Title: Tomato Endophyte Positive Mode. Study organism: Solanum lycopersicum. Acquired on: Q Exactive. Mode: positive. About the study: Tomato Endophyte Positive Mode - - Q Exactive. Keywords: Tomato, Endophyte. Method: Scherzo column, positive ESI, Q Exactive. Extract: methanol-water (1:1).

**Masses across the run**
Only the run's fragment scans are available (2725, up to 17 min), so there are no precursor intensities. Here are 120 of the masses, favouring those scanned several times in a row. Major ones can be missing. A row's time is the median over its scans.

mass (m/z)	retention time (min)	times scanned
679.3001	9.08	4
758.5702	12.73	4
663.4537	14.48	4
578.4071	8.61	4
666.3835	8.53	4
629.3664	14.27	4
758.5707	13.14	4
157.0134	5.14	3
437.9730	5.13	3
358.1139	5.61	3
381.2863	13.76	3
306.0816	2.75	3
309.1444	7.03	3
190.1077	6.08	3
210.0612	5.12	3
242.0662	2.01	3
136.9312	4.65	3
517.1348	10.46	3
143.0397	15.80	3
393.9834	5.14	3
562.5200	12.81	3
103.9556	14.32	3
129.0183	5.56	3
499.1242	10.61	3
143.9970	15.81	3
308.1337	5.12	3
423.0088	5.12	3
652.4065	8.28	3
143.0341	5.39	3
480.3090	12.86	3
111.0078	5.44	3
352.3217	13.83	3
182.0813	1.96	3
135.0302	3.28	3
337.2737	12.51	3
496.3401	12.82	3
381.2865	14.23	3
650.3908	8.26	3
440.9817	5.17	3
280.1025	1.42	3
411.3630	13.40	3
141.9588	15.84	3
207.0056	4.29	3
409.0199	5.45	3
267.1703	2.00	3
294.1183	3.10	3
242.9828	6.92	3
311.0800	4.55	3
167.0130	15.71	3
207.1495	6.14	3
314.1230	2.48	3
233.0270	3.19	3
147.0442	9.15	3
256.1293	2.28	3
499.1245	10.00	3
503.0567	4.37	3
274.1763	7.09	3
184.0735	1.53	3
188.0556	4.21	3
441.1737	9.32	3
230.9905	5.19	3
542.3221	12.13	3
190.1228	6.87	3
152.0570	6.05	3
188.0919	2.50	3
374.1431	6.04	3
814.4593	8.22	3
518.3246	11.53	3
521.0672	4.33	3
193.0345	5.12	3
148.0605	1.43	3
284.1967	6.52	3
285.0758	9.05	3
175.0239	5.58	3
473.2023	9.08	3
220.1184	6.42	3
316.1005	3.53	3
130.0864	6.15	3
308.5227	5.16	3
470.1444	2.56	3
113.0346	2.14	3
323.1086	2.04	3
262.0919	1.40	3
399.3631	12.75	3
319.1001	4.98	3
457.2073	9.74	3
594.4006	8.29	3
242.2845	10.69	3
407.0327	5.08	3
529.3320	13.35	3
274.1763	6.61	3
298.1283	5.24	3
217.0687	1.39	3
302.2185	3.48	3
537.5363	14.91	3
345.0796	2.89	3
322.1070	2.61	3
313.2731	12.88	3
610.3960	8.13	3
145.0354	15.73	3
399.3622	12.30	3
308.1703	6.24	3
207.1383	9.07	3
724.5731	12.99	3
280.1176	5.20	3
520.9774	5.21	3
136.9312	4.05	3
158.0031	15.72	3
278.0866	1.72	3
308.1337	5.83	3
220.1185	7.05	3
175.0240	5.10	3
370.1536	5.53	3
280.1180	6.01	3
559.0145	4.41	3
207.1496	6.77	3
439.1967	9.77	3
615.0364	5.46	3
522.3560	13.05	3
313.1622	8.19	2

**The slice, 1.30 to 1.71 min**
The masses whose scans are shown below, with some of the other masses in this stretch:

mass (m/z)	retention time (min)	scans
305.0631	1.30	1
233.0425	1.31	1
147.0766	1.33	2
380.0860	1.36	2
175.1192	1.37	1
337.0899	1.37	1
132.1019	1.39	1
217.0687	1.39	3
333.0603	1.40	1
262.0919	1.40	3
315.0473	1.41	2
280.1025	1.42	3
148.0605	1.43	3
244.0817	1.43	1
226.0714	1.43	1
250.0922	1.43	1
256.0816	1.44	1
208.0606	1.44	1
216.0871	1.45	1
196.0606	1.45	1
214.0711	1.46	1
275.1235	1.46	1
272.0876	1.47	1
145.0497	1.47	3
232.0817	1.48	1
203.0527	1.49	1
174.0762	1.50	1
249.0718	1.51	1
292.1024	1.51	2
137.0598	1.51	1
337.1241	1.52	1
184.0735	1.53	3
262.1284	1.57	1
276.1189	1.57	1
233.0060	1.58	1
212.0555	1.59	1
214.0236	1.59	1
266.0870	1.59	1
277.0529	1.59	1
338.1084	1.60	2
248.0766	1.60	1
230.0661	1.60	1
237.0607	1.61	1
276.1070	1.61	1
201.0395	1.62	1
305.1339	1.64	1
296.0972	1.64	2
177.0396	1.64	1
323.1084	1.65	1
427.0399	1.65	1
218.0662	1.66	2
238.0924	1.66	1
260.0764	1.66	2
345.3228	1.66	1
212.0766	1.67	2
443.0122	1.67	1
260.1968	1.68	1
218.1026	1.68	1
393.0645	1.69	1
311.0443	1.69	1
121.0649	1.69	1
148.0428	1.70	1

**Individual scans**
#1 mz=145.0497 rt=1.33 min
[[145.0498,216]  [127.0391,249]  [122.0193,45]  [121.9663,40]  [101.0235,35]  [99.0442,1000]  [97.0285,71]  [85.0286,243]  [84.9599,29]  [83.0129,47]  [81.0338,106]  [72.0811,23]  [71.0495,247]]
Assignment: Composition C6H9O4+; not identified further.
Peaks: 145.0498 C6H9O4+ precursor | 127.0391 C6H7O3+ loss of H2O | 99.0442 C5H7O2+ loss of CH2O2 | 97.0285 C5H5O2+ loss of CH4O2 | 85.0286 C4H5O2+ loss of C2H4O2 | 83.0129 C4H3O2+ loss of C2H6O2 | 81.0338 C5H5O+ loss of CH2O2 + H2O | 71.0495 C4H7O+ loss of C2H2O3

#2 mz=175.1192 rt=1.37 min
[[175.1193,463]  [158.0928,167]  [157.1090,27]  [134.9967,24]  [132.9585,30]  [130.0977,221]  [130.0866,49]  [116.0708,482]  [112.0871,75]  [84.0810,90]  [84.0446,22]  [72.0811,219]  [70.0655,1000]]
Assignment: C6H14N4O2, seen as [M+H]+. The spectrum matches Arginine, N=C(N)NCCCC(N)C(=O)O (MSI level 2).
Peaks: 175.1193 C6H15N4O2+ precursor | 158.0928 C6H12N3O2+ loss of NH3 | 157.1090 C6H13N4O+ loss of H2O | 130.0977 C5H12N3O+ loss of CH3NO | 116.0708 C5H10NO2+ loss of CH5N3 | 112.0871 C5H10N3+ loss of CH5NO2 | 72.0811 C4H10N+ | 70.0655 C4H8N+

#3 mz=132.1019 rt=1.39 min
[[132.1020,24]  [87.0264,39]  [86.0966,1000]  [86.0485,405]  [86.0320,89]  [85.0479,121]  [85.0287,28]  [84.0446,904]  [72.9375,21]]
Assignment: Ion C6H14NO2+, likely [M+H]+ of C6H13NO2; structure open. Likely class: Carboxylic acids and derivatives.
Possible structures for C6H13NO2 [M+H]+ (probability): 0.07 Leucine, CC(C)CC(N)C(=O)O | 0.04 Isoleucine, CCC(C)C(N)C(=O)O | 0.89 something else
Peaks: 132.1020 C6H14NO2+ precursor | 86.0966 C5H12N+ loss of CH2O2 | 84.0446 C4H6NO+

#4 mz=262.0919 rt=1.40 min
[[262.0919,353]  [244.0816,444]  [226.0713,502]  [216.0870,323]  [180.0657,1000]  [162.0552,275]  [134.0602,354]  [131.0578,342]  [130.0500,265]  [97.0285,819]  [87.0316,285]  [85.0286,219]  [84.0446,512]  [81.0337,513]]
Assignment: Composition C10H16NO7+; not identified further.
Peaks: 262.0919 C10H16NO7+ precursor | 244.0816 C10H14NO6+ loss of H2O | 226.0713 C10H12NO5+ loss of 2 H2O | 216.0870 C9H14NO5+ loss of CH2O2 | 180.0657 C9H10NO3+ | 162.0552 C9H8NO2+ | 134.0602 C8H8NO+ | 130.0500 C5H8NO3+ | 97.0285 C5H5O2+ | 85.0286 C4H5O2+ | 84.0446 C4H6NO+ | 81.0337 C5H5O+

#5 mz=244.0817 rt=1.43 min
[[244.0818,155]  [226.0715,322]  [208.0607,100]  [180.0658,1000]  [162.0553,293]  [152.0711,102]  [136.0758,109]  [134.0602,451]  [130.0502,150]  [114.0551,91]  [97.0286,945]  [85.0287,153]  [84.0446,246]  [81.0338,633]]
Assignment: Composition C10H14NO6+; not identified further.
Peaks: 244.0818 C10H14NO6+ precursor | 226.0715 C10H12NO5+ loss of H2O | 208.0607 C10H10NO4+ loss of 2 H2O | 180.0658 C9H10NO3+ loss of CH2O2 + H2O | 162.0553 C9H8NO2+ | 152.0711 C8H10NO2+ loss of C2H4O4 | 136.0758 C8H10NO+ | 134.0602 C8H8NO+ | 130.0502 C5H8NO3+ | 114.0551 C5H8NO2+ | 97.0286 C5H5O2+ | 85.0287 C4H5O2+ | 84.0446 C4H6NO+ | 81.0338 C5H5O+

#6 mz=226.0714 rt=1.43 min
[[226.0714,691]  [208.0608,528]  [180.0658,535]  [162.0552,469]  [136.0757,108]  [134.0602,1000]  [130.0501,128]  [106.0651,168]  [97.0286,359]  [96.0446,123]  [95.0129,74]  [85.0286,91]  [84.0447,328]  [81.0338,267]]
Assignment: Composition C10H12NO5+; not identified further. Likely class: Carboxylic acids and derivatives.
Peaks: 226.0714 C10H12NO5+ precursor | 208.0608 C10H10NO4+ loss of H2O | 180.0658 C9H10NO3+ loss of CH2O2 | 162.0552 C9H8NO2+ loss of CH2O2 + H2O | 136.0757 C8H10NO+ loss of C2H2O4 | 134.0602 C8H8NO+ loss of C2H4O4 | 130.0501 C5H8NO3+ loss of C5H4O2 | 106.0651 C7H8N+ | 97.0286 C5H5O2+ | 96.0446 C5H6NO+ | 95.0129 C5H3O2+ | 85.0286 C4H5O2+ | 84.0447 C4H6NO+ | 81.0338 C5H5O+

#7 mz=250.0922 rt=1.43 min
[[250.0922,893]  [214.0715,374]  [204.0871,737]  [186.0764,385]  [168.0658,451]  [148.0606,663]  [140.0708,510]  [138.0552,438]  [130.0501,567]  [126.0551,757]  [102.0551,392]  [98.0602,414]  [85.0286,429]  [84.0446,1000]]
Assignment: Ion C9H16NO7+, likely [M+H]+ of C9H15NO7; structure open.
Possible structures for C9H15NO7 [M+H]+ (probability): 0.15 O=C(O)CCC(NCCC(O)C(=O)O)C(=O)O (in silico) | 0.03 CC(N=CC1(O)OCC(O)C(O)C1O)C(=O)O | 0.03 O=C(O)CCC(NCC(O)CC(=O)O)C(=O)O (in silico) | 0.79 something else
Peaks: 250.0922 C9H16NO7+ precursor | 214.0715 C9H12NO5+ loss of 2 H2O | 204.0871 C8H14NO5+ loss of CH2O2 | 186.0764 C8H12NO4+ loss of CH2O2 + H2O | 168.0658 C8H10NO3+ | 148.0606 C5H10NO4+ | 140.0708 C7H10NO2+ | 138.0552 C7H8NO2+ | 130.0501 C5H8NO3+ | 126.0551 C6H8NO2+ | 102.0551 C4H8NO2+ | 98.0602 C5H8NO+ | 85.0286 C4H5O2+ | 84.0446 C4H6NO+

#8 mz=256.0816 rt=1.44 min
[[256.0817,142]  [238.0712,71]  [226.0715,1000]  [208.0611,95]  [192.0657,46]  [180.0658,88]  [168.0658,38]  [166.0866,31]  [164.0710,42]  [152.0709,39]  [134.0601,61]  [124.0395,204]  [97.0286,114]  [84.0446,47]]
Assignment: Composition C11H14NO6+; not identified further.
Possible structures (probability): 0.07 ribosylnicotinic acid, O=C([O-])c1ccc[n+](C2OC(CO)C(O)C2O)c1 as [M+H]+ | 0.03 O=C(CN1C(=O)CCC1C(=O)O)C(O)C(O)C(O)CO as [M+H-2H2O]+ | 0.90 something else
Peaks: 256.0817 C11H14NO6+ precursor | 238.0712 C11H12NO5+ loss of H2O | 226.0715 C10H12NO5+ loss of CH2O | 208.0611 C10H10NO4+ loss of CH4O2 | 192.0657 C10H10NO3+ loss of CH2O2 + H2O | 180.0658 C9H10NO3+ loss of C2H4O3 | 164.0710 C9H10NO2+ loss of C2H4O4 | 134.0601 C8H8NO+ | 124.0395 C6H6NO2+ | 97.0286 C5H5O2+ | 84.0446 C4H6NO+

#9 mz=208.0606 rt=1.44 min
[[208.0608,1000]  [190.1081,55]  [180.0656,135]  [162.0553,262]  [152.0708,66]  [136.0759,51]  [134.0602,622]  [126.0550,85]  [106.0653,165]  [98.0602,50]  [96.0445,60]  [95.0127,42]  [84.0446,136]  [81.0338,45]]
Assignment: Composition C10H10NO4+; not identified further.
Peaks: 208.0608 C10H10NO4+ precursor | 180.0656 C9H10NO3+ loss of CO | 162.0553 C9H8NO2+ loss of CH2O2 | 152.0708 C8H10NO2+ loss of C2O2 | 136.0759 C8H10NO+ loss of C2O3 | 134.0602 C8H8NO+ loss of C2H2O3 | 126.0550 C6H8NO2+ loss of C4H2O2 | 106.0653 C7H8N+ | 96.0445 C5H6NO+ | 95.0127 C5H3O2+ | 84.0446 C4H6NO+ | 81.0338 C5H5O+

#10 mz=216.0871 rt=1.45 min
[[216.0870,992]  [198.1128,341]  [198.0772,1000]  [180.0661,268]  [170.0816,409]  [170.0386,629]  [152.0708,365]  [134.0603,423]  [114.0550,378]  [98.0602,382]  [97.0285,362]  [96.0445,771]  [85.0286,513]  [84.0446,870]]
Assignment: Composition C9H14NO5+; not identified further.
Peaks: 216.0870 C9H14NO5+ precursor | 198.0772 C9H12NO4+ loss of H2O | 180.0661 C9H10NO3+ loss of 2 H2O | 170.0816 C8H12NO3+ loss of CH2O2 | 152.0708 C8H10NO2+ loss of CH2O2 + H2O | 134.0603 C8H8NO+ | 114.0550 C5H8NO2+ | 98.0602 C5H8NO+ | 97.0285 C5H5O2+ | 96.0445 C5H6NO+ | 85.0286 C4H5O2+ | 84.0446 C4H6NO+

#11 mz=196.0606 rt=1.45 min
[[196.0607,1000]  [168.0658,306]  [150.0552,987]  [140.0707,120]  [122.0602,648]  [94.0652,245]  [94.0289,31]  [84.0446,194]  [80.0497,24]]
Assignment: Composition C9H10NO4+; not identified further.
Peaks: 196.0607 C9H10NO4+ precursor | 168.0658 C8H10NO3+ loss of CO | 150.0552 C8H8NO2+ loss of CH2O2 | 140.0707 C7H10NO2+ loss of C2O2 | 122.0602 C7H8NO+ loss of C2H2O3 | 94.0652 C6H8N+ | 84.0446 C4H6NO+

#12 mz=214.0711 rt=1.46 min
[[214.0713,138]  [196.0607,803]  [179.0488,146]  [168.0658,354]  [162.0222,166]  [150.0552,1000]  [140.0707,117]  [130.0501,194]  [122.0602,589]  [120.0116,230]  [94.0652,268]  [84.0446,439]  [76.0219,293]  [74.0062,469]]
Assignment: Comes out with scan 7, and the two masses fit one molecule, C9H15NO7, as [M+H]+ there and [M+H-2H2O]+ here. That would make the ion C9H12NO5+.
Peaks: 214.0713 C9H12NO5+ precursor | 196.0607 C9H10NO4+ loss of H2O | 168.0658 C8H10NO3+ loss of CH2O2 | 150.0552 C8H8NO2+ loss of CH2O2 + H2O | 140.0707 C7H10NO2+ loss of C2H2O3 | 130.0501 C5H8NO3+ loss of C4H4O2 | 122.0602 C7H8NO+ loss of C2H4O4 | 94.0652 C6H8N+ | 84.0446 C4H6NO+

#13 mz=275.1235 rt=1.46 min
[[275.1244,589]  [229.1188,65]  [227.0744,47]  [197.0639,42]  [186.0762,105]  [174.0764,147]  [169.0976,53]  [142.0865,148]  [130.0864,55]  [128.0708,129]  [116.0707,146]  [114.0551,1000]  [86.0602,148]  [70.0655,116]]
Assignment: Ion C11H19N2O6+, likely [M+H]+ of C11H18N2O6; structure open.
Peaks: 275.1244 C11H19N2O6+ precursor | 229.1188 C10H17N2O4+ loss of CH2O2 | 186.0762 C8H12NO4+ loss of C3H7NO2 | 174.0764 C7H12NO4+ | 169.0976 C8H13N2O2+ | 142.0865 C7H12NO2+ | 130.0864 C6H12NO2+ | 128.0708 C6H10NO2+ | 116.0707 C5H10NO2+ | 114.0551 C5H8NO2+ | 86.0602 C4H8NO+ | 70.0655 C4H8N+

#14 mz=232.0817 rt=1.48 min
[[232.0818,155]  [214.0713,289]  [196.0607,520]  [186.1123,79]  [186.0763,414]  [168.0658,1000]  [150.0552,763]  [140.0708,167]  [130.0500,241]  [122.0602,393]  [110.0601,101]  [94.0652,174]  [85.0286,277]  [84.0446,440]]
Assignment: Elutes with scan 7, and together they fit one molecule, C9H15NO7, as [M+H]+ there and [M+H-H2O]+ here. So this ion is probably C9H14NO6+.
Peaks: 232.0818 C9H14NO6+ precursor | 214.0713 C9H12NO5+ loss of H2O | 196.0607 C9H10NO4+ loss of 2 H2O | 186.0763 C8H12NO4+ loss of CH2O2 | 168.0658 C8H10NO3+ loss of CH2O2 + H2O | 150.0552 C8H8NO2+ | 140.0708 C7H10NO2+ loss of C2H4O4 | 130.0500 C5H8NO3+ | 122.0602 C7H8NO+ | 110.0601 C6H8NO+ | 94.0652 C6H8N+ | 85.0286 C4H5O2+ | 84.0446 C4H6NO+

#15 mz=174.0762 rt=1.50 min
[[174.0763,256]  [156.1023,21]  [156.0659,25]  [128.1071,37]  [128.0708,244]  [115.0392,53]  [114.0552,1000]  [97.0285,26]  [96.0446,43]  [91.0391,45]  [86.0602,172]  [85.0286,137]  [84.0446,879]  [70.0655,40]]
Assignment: Level 3: related to the [M+H]+ ion of N-acetyl-dl-glutamic acid, CC(=O)NC(CCC(=O)O)C(=O)O, with -O (-15.9949 Da). That gives C7H11NO4 ([M+H]+). Suggests one oxygen fewer (a deoxy form). The formula is firmer than the structure.
Peaks: 174.0763 C7H12NO4+ precursor | 156.0659 C7H10NO3+ loss of H2O | 128.0708 C6H10NO2+ loss of CH2O2 | 114.0552 C5H8NO2+ loss of C2H4O2 | 86.0602 C4H8NO+ loss of C3H4O3 | 84.0446 C4H6NO+ loss of C3H6O3 | 70.0655 C4H8N+

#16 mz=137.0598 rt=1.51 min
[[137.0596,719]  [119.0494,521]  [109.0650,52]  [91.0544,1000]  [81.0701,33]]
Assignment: Ion C8H9O2+, likely [M+H]+ of C8H8O2; structure open.
Possible structures for C8H8O2 [M+H]+ (probability): 0.34 Phenylacetic acid, O=C(O)Cc1ccccc1 | 0.05 2'-Hydroxyacetophenone, CC(=O)c1ccccc1O | 0.04 3,4-Dihydroxystyrene, C=Cc1ccc(O)c(O)c1 | 0.57 something else
Peaks: 137.0596 C8H9O2+ precursor | 119.0494 C8H7O+ loss of H2O | 109.0650 C7H9O+ loss of CO | 91.0544 C7H7+ loss of CH2O2

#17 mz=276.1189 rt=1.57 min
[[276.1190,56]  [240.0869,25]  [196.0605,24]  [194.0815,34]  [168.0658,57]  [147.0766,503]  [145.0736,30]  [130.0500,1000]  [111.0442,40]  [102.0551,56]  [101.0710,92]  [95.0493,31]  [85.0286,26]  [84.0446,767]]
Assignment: Composition C10H18N3O6+; not identified further.
Peaks: 276.1190 C10H18N3O6+ precursor | 168.0658 C8H10NO3+ | 147.0766 C5H11N2O3+ | 130.0500 C5H8NO3+ | 102.0551 C4H8NO2+ | 101.0710 C4H9N2O+ | 84.0446 C4H6NO+

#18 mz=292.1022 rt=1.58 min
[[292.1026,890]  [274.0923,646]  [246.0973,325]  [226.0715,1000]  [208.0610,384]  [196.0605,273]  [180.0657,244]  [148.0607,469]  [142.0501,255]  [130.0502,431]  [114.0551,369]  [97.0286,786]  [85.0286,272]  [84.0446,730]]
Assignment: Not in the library, but it fragments like a known compound (O=CC(NC(CCC(=O)O)C(=O)O)C(O)C(O)C(O)CO) offset by -18.0106 = -H2O. That gives C11H18NO8+. The formula is firmer than the structure.
Peaks: 292.1026 C11H18NO8+ precursor | 274.0923 C11H16NO7+ loss of H2O | 246.0973 C10H16NO6+ loss of CH2O2 | 226.0715 C10H12NO5+ | 208.0610 C10H10NO4+ | 196.0605 C9H10NO4+ | 180.0657 C9H10NO3+ | 148.0607 C5H10NO4+ | 142.0501 C6H8NO3+ | 130.0502 C5H8NO3+ | 114.0551 C5H8NO2+ | 97.0286 C5H5O2+ | 85.0286 C4H5O2+ | 84.0446 C4H6NO+

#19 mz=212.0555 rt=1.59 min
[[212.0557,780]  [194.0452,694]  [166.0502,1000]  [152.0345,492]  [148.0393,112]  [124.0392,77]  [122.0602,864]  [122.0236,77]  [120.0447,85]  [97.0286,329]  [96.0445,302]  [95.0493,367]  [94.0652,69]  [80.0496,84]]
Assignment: Composition C9H10NO5+; not identified further.
Peaks: 212.0557 C9H10NO5+ precursor | 194.0452 C9H8NO4+ loss of H2O | 166.0502 C8H8NO3+ loss of CH2O2 | 152.0345 C7H6NO3+ loss of C2H4O2 | 148.0393 C8H6NO2+ loss of CH2O2 + H2O | 124.0392 C6H6NO2+ loss of C3H4O3 | 122.0602 C7H8NO+ loss of C2H2O4 | 122.0236 C6H4NO2+ loss of C3H6O3 | 120.0447 C7H6NO+ loss of C2H4O4 | 97.0286 C5H5O2+ | 96.0445 C5H6NO+ | 95.0493 C6H7O+ | 94.0652 C6H8N+ | 80.0496 C5H6N+

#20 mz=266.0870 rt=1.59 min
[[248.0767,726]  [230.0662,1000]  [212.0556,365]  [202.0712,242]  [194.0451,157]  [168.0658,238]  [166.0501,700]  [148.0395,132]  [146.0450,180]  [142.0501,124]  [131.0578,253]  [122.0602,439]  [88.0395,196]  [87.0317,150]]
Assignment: Ion C9H16NO8+, likely [M+H]+ of C9H15NO8; structure open.
Possible structures for C9H15NO8 [M+H]+ (probability): 0.14 O=C(O)CC(NCC(=O)C(O)C(O)CO)C(=O)O (in silico) | 0.03 O=C(O)CC(NCC1(O)OCC(O)C1O)C(=O)O (in silico) | 0.83 something else
Peaks: 248.0767 C9H14NO7+ loss of H2O | 230.0662 C9H12NO6+ loss of 2 H2O | 212.0556 C9H10NO5+ loss of 3 H2O | 202.0712 C8H12NO5+ loss of CH2O2 + H2O | 194.0451 C9H8NO4+ | 168.0658 C8H10NO3+ | 166.0501 C8H8NO3+ | 148.0395 C8H6NO2+ | 146.0450 C5H8NO4+ | 142.0501 C6H8NO3+ | 122.0602 C7H8NO+ | 88.0395 C3H6NO2+

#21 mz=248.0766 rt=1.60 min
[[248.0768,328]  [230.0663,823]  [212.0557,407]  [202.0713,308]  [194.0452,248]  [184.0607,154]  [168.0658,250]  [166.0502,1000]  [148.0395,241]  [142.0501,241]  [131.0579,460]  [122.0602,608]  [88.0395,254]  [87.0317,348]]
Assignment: Comes out with scan 20, and together they fit one molecule, C9H15NO8, as [M+H]+ there and [M+H-H2O]+ here. That would make the ion C9H14NO7+.
Peaks: 248.0768 C9H14NO7+ precursor | 230.0663 C9H12NO6+ loss of H2O | 212.0557 C9H10NO5+ loss of 2 H2O | 202.0713 C8H12NO5+ loss of CH2O2 | 194.0452 C9H8NO4+ loss of 3 H2O | 184.0607 C8H10NO4+ loss of CH2O2 + H2O | 168.0658 C8H10NO3+ loss of CH4O4 | 166.0502 C8H8NO3+ | 148.0395 C8H6NO2+ | 142.0501 C6H8NO3+ | 122.0602 C7H8NO+ | 88.0395 C3H6NO2+

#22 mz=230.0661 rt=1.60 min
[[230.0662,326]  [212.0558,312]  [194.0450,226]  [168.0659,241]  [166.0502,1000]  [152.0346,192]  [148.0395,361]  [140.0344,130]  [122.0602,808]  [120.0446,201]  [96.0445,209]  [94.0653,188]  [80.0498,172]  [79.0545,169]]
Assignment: Elutes with scan 20, and together they fit one molecule, C9H15NO8, as [M+H]+ there and [M+H-2H2O]+ here. The ion is then C9H12NO6+.
Peaks: 230.0662 C9H12NO6+ precursor | 212.0558 C9H10NO5+ loss of H2O | 194.0450 C9H8NO4+ loss of 2 H2O | 168.0659 C8H10NO3+ loss of CH2O3 | 166.0502 C8H8NO3+ loss of CH2O2 + H2O | 152.0346 C7H6NO3+ loss of C2H6O3 | 148.0395 C8H6NO2+ | 140.0344 C6H6NO3+ loss of C3H6O3 | 122.0602 C7H8NO+ | 120.0446 C7H6NO+ | 96.0445 C5H6NO+ | 94.0653 C6H8N+ | 80.0498 C5H6N+ | 79.0545 C6H7+

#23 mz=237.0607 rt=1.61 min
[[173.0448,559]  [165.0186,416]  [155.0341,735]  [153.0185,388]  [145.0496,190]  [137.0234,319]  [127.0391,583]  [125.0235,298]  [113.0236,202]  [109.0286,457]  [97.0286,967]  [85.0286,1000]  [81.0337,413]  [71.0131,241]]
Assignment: Ion C8H13O8+, likely [M+H]+ of C8H12O8; structure open.
Peaks: 173.0448 C7H9O5+ loss of CH2O2 + H2O | 165.0186 C8H5O4+ | 155.0341 C7H7O4+ | 153.0185 C7H5O4+ | 145.0496 C6H9O4+ loss of C2H4O4 | 137.0234 C7H5O3+ | 127.0391 C6H7O3+ | 125.0235 C6H5O3+ | 113.0236 C5H5O3+ | 109.0286 C6H5O2+ | 97.0286 C5H5O2+ | 85.0286 C4H5O2+ | 81.0337 C5H5O+ | 71.0131 C3H3O2+

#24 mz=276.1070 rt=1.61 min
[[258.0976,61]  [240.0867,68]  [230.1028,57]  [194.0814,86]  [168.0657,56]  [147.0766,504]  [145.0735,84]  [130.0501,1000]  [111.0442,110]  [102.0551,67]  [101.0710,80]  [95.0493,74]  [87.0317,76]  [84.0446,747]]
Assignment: Losses from the precursor: C6H10O4 to 130.0501. Low-mass fragments fit 168.0657 C8H10NO3+, 147.0766 C5H11N2O3+, 130.0501 C5H8NO3+, 111.0442 C6H7O2+, 102.0551 C4H8NO2+, 101.0710 C4H9N2O+, 95.0493 C6H7O+, 84.0446 C4H6NO+. Commonly read as 84.0446 (glutamate or glutamine fragment), though other structures fit.

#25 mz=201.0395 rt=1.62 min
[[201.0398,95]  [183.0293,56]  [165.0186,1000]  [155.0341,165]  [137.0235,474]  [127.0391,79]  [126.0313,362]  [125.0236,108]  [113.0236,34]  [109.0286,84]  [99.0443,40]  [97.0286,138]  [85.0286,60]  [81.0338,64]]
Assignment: Elutes with scan 23, and the two masses fit one molecule, C8H12O8, as [M+H]+ there and [M+H-2H2O]+ here. That would make the ion C8H9O6+.
Peaks: 201.0398 C8H9O6+ precursor | 183.0293 C8H7O5+ loss of H2O | 165.0186 C8H5O4+ loss of 2 H2O | 155.0341 C7H7O4+ loss of CH2O2 | 137.0235 C7H5O3+ loss of CH2O2 + H2O | 127.0391 C6H7O3+ loss of C2H2O3 | 126.0313 C6H6O3+• | 125.0236 C6H5O3+ loss of C2H4O3 | 109.0286 C6H5O2+ loss of C2H4O4 | 99.0443 C5H7O2+ | 97.0286 C5H5O2+ | 85.0286 C4H5O2+ | 81.0338 C5H5O+

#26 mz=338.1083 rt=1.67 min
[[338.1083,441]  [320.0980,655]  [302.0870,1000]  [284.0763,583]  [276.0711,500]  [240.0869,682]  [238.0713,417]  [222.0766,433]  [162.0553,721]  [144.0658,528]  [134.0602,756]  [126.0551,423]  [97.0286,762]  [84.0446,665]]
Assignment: Composition C12H20NO10+; not identified further.
Peaks: 338.1083 C12H20NO10+ precursor | 320.0980 C12H18NO9+ loss of H2O | 302.0870 C12H16NO8+ loss of 2 H2O | 284.0763 C12H14NO7+ loss of 3 H2O | 276.0711 C10H14NO8+ loss of C2H6O2 | 240.0869 C11H14NO5+ | 238.0713 C11H12NO5+ | 222.0766 C11H12NO4+ | 162.0553 C9H8NO2+ | 144.0658 C6H10NO3+ | 134.0602 C8H8NO+ | 126.0551 C6H8NO2+ | 97.0286 C5H5O2+ | 84.0446 C4H6NO+

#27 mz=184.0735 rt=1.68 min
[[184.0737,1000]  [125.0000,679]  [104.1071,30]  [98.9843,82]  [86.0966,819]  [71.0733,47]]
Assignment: Level 2: Phosphocholine | C5H15NO4P | [M]+ | C[N+](C)(C)CCOP(=O)(O)O.
Peaks: 184.0737 C5H15NO4P+ precursor | 125.0000 C2H6O4P+ loss of C3H9N | 104.1071 C5H14NO+ choline | 98.9843 H4O4P+ loss of C5H11N | 86.0966 C5H12N+ loss of H3PO4

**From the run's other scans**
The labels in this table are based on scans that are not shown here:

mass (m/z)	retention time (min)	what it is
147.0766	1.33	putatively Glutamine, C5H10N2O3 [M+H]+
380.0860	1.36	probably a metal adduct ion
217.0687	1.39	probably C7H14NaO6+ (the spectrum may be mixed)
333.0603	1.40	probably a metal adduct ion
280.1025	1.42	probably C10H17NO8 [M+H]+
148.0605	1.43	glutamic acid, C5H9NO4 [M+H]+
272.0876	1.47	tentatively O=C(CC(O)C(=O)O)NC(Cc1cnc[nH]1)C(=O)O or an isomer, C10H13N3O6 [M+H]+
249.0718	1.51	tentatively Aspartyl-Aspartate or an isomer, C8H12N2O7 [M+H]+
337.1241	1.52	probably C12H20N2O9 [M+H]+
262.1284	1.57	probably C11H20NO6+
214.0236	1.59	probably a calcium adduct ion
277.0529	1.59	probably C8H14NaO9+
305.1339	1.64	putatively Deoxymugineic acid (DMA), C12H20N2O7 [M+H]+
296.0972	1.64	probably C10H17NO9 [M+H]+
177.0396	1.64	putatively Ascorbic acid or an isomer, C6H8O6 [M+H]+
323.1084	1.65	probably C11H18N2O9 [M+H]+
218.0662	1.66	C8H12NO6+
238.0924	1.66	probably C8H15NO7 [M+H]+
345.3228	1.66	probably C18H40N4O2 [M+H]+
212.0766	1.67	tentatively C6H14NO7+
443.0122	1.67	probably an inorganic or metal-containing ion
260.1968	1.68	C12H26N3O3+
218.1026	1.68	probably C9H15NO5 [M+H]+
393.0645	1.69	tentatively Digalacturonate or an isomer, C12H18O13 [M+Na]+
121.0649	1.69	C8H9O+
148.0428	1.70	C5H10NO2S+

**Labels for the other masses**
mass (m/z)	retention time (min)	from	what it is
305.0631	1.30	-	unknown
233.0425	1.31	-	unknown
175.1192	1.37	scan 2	putatively Arginine, C6H14N4O2 [M+H]+
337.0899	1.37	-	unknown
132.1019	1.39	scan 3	probably C6H13NO2 [M+H]+
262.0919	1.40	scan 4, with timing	probably [M+H-H2O]+ of the molecule that gives 280.1025 (C10H17NO8)
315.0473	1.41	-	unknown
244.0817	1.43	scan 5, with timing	probably [M+H-2H2O]+ of the molecule that gives 280.1025 (C10H17NO8)
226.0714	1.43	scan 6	C10H12NO5+
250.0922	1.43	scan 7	probably C9H15NO7 [M+H]+
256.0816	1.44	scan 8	C11H14NO6+
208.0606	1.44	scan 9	C10H10NO4+
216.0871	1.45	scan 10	C9H14NO5+
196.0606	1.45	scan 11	C9H10NO4+
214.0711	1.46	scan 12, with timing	probably [M+H-2H2O]+ of the molecule that gives 250.0922 (C9H15NO7)
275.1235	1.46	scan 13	probably C11H18N2O6 [M+H]+
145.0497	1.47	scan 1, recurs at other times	C6H9O4+ (perhaps background, or a peak's tail)
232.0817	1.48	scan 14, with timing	probably [M+H-H2O]+ of the molecule that gives 250.0922 (C9H15NO7)
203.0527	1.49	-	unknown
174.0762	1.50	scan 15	probably C7H11NO4 [M+H]+
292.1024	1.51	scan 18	C11H18NO8+
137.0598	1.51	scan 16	probably C8H8O2 [M+H]+
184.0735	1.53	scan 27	putatively Phosphocholine, C5H15NO4P [M]+
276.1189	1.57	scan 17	C10H18N3O6+
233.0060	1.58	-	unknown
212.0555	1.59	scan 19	C9H10NO5+
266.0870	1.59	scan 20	probably C9H15NO8 [M+H]+
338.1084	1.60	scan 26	C12H20NO10+
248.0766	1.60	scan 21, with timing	probably [M+H-H2O]+ of the molecule that gives 266.0870 (C9H15NO8)
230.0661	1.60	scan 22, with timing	probably [M+H-2H2O]+ of the molecule that gives 266.0870 (C9H15NO8)
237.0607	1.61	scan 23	probably C8H12O8 [M+H]+
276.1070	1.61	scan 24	unknown
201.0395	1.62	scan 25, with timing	probably [M+H-2H2O]+ of the molecule that gives 237.0607 (C8H12O8)
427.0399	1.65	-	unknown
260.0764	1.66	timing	probably [M+H-2H2O]+ of the molecule that gives 296.0972 (C10H17NO9)
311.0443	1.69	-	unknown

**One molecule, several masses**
- At 1.42 min, 3 masses probably come from one molecule, C10H17NO8: 280.1025 [M+H]+, 262.0919 [M+H-H2O]+ and 244.0817 [M+H-2H2O]+.
- At 1.43 min, 3 masses probably come from one molecule, C9H15NO7: 250.0922 [M+H]+, 232.0817 [M+H-H2O]+ and 214.0711 [M+H-2H2O]+.
- At 1.59 min, 3 masses probably come from one molecule, C9H15NO8: 266.0870 [M+H]+, 248.0766 [M+H-H2O]+ and 230.0661 [M+H-2H2O]+.
- At 1.61 min, 2 masses probably come from one molecule, C8H12O8: 237.0607 [M+H]+ and 201.0395 [M+H-2H2O]+.
- At 1.64 min, 2 masses probably come from one molecule, C10H17NO9: 296.0972 [M+H]+ and 260.0764 [M+H-2H2O]+.